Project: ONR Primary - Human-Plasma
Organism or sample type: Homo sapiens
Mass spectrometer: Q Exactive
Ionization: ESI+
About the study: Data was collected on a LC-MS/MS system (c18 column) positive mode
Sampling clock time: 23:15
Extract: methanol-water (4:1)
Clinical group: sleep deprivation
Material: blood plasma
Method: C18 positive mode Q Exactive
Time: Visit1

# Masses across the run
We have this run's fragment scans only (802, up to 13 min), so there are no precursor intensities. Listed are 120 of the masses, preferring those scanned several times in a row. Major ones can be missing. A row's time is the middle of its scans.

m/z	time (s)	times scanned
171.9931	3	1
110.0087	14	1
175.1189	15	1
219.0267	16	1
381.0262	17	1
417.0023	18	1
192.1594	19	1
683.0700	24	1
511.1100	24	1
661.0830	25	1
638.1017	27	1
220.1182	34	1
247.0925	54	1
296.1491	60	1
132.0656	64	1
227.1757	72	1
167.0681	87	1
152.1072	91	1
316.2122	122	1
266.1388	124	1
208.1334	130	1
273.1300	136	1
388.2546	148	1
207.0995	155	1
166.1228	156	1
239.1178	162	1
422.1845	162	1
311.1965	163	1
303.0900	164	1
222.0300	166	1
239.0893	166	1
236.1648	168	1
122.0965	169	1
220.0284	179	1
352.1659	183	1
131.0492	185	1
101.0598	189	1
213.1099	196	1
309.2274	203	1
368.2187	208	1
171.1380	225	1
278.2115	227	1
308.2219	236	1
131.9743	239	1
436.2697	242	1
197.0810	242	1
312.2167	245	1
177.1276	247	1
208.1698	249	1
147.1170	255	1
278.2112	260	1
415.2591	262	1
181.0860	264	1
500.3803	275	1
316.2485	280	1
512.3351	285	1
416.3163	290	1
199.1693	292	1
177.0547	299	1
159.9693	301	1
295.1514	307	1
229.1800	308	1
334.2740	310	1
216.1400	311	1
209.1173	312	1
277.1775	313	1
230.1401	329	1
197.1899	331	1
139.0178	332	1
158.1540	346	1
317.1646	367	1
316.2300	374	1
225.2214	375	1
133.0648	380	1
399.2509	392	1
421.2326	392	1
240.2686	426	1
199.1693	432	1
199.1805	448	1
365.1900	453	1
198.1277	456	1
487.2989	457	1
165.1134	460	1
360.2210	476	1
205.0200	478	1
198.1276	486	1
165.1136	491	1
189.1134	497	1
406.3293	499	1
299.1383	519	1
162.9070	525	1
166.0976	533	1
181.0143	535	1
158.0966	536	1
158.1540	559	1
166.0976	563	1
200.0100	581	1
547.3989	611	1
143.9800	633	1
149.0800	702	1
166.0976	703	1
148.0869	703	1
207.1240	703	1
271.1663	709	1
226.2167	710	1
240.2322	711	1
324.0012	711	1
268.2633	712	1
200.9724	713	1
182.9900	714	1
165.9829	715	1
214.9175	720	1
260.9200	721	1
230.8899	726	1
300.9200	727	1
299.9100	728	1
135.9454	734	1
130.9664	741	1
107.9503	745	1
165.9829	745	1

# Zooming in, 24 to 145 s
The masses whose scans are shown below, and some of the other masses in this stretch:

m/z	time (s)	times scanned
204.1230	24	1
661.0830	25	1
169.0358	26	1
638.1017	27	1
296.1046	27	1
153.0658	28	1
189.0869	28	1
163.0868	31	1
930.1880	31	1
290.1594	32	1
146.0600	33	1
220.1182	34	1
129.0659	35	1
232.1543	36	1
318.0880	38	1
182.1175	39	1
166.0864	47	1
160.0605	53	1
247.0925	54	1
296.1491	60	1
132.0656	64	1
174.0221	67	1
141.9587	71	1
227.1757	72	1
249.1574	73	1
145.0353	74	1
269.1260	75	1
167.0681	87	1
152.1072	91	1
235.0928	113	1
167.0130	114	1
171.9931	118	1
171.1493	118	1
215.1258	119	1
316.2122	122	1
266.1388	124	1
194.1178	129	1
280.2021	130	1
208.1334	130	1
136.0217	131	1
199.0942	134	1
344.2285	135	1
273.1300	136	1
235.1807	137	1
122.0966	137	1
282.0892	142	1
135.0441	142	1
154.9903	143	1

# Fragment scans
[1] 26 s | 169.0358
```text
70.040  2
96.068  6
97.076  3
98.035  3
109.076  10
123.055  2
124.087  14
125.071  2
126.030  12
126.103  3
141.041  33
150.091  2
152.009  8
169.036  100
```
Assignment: Likely Uric acid, O=c1[nH]c(=O)c2[nH]c(O)nc2[nH]1 (C5H4N4O3, [M+H]+).
Ranked candidates for C5H4N4O3 [M+H]+: Uric acid, O=c1[nH]c(=O)c2[nH]c(O)nc2[nH]1 0.87; 2,4-dihydro-1H-pyrazolo[4,3-d]pyrimidine-3,5,7-trione, O=c1[nH]c(=O)c2[nH][nH]c(=O)c2[nH]1 0.04; something else 0.09
Peak assignments: 169.036 precursor; 141.041 C4H5N4O2+ (CO lost); 126.030 C4H4N3O2+ (HNCO lost); 98.035 C3H4N3O+ (C2HNO2 lost)

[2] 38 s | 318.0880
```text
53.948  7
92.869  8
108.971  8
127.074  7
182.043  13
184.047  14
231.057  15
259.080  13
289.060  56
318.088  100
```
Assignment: Formula candidates: C16H14F2N3S+, score 0.62. The first would be C16H13F2N3S as [M+H]+. If C16H14F2N3S+: peaks explained: 289.060 C15H11F2N2S+, 182.043 C9H9FNS+. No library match.

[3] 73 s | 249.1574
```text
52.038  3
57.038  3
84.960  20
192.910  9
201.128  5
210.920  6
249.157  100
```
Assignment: Composition C12H22N2NaO2+; not identified further. Another ion of the same compound would help confirm this.

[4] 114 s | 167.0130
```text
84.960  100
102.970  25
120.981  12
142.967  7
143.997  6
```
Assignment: Reads as inorganic or metal-containing ion.

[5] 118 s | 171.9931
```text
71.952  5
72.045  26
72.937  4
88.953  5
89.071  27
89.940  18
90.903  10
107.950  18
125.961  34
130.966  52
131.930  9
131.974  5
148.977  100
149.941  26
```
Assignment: Reads as inorganic or metal-containing ion.

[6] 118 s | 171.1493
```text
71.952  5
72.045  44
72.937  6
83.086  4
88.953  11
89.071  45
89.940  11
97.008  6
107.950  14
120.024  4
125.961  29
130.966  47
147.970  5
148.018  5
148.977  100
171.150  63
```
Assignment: Best ion formula, uncertain: C9H19N2O+. Some main peaks are unassigned, so the spectrum may be mixed.

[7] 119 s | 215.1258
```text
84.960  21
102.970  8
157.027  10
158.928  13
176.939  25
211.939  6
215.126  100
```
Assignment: Reads as inorganic or metal-containing ion. This scan alone may not settle the call.

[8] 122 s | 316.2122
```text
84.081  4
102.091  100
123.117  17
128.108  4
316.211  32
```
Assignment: Likely formula C16H29NO5 ([M+H]+, ion C16H30NO5+). Likely class: Fatty Acyls.
Ranked candidates for C16H29NO5 [M+H]+: COC(=O)CCC(=O)OCCN1C(C)(C)CC(O)CC1(C)C 0.11; CC1(C)CC(OC(=O)CCCC(=O)O)CC(C)(C)N1CCO (in silico) 0.03; COC(=O)CCC(=O)OC1CC(C)(C)N(CCO)C(C)(C)C1 (in silico) 0.03; something else 0.83
Peak assignments: 316.211 precursor; 128.108 C7H14NO+; 123.117 C9H15+; 102.091 C5H12NO+; 84.081 C5H10N+

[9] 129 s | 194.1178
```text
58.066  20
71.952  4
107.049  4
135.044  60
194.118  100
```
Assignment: [M]+ of C11H16NO2; a weak lead is (4-carboxyphenyl)methyl-trimethylazanium, C[N+](C)(C)Cc1ccc(C(=O)O)cc1 or something close to it.
Ranked candidates for C11H16NO2 [M]+: (4-carboxyphenyl)methyl-trimethylazanium, C[N+](C)(C)Cc1ccc(C(=O)O)cc1 0.39; (3-carboxyphenyl)methyl-trimethylazanium, C[N+](C)(C)Cc1cccc(C(=O)O)c1 0.06; something else 0.55
Peak assignments: 194.118 precursor; 135.044 C8H7O2+ (C3H9N lost); 107.049 C7H7O+ (C4H9NO lost); 58.066 C3H8N+

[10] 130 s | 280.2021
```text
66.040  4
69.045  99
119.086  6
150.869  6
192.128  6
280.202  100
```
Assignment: Best ion formula, uncertain: C15H26N3O2+. This scan alone may not settle the call.
Peak assignments: 280.202 precursor; 119.086 C9H11+; 69.045 C3H5N2+

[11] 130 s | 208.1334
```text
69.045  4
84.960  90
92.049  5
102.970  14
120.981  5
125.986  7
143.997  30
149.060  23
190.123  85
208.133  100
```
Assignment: Composition C12H18NO2+; not identified further. This scan alone may not settle the call.

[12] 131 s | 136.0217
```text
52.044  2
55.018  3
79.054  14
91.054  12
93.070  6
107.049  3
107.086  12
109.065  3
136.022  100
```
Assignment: Reads as inorganic or metal-containing ion. This scan alone may not settle the call.

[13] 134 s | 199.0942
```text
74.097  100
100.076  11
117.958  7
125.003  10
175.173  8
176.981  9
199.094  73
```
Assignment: Formula: undetermined. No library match.

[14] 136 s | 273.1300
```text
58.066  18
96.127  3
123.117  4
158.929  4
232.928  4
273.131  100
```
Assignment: Reads as inorganic or metal-containing ion. This scan alone may not settle the call.

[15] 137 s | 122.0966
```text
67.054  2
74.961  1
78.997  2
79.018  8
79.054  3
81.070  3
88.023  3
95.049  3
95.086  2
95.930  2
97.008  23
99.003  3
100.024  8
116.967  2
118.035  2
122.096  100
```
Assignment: Composition C8H12N+; not identified further.

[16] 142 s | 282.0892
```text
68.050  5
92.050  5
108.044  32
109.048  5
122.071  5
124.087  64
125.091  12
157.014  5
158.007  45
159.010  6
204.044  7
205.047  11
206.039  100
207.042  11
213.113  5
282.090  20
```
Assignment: Small ions: 124.087 C6H10N3+, 122.071 C6H8N3+, 108.044 C6H6NO+, 92.050 C6H6N+. Formula: undetermined. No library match.

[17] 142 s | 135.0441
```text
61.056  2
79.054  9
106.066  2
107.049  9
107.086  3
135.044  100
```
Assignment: Likely formula C8H6O2 ([M+H]+, ion C8H7O2+).
Ranked candidates for C8H6O2 [M+H]+: Phthalaldehyde, O=Cc1ccccc1C=O 0.37; 4H-pentalene-1,3-dione, O=C1CC(=O)C2=C1C=CC2 0.05; 5-methylidene-6H-cyclopenta[c]furan-4-one, C=C1Cc2cocc2C1=O 0.04; something else 0.54
Peak assignments: 135.044 precursor; 107.049 C7H7O+ (CO lost); 79.054 C6H7+ (C2O2 lost)

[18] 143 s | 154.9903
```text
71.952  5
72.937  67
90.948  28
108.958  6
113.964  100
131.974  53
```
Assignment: Reads as inorganic or metal-containing ion.

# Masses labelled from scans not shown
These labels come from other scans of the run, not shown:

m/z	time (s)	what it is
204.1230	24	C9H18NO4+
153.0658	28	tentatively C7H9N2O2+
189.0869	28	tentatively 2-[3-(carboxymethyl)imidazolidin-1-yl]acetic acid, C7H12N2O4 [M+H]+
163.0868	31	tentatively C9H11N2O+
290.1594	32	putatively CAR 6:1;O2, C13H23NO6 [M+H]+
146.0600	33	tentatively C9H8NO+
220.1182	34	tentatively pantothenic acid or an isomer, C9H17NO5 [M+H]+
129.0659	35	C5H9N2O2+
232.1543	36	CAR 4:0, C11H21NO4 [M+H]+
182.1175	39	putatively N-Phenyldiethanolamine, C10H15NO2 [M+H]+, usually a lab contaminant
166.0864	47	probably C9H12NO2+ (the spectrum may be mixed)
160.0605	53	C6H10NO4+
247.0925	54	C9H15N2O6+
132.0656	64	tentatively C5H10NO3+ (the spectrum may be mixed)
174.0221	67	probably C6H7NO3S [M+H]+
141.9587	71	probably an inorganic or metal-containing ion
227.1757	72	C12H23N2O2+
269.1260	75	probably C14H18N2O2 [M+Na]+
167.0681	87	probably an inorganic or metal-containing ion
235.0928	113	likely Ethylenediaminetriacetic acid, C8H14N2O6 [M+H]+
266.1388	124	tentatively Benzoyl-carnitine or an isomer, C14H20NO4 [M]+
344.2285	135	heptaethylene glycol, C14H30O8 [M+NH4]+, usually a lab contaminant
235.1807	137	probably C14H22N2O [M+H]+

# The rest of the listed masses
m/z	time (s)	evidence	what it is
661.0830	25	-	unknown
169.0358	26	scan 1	likely Uric acid, C5H4N4O3 [M+H]+
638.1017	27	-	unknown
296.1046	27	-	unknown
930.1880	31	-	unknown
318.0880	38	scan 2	unknown
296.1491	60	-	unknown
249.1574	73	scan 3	probably C12H22N2NaO2+
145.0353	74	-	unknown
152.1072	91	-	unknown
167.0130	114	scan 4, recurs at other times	probably an inorganic or metal-containing ion (perhaps background, or a peak's tail)
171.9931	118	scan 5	probably an inorganic or metal-containing ion
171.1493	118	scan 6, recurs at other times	tentatively C9H19N2O+ (the spectrum may be mixed) (perhaps background, or a peak's tail)
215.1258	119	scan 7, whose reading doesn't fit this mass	unknown
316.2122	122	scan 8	probably C16H29NO5 [M+H]+
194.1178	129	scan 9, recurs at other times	tentatively (4-carboxyphenyl)methyl-trimethylazanium or an isomer, C11H16NO2 [M]+, usually a lab contaminant (perhaps background, or a peak's tail)
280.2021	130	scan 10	tentatively C15H26N3O2+
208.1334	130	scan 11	probably C12H18NO2+
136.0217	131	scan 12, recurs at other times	probably an inorganic or metal-containing ion (perhaps background, or a peak's tail)
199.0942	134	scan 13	unknown
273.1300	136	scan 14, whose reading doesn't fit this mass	unknown
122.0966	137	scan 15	probably C8H12N+
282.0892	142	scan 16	unknown
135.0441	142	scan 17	probably C8H6O2 [M+H]+
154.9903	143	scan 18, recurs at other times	probably an inorganic or metal-containing ion (perhaps background, or a peak's tail)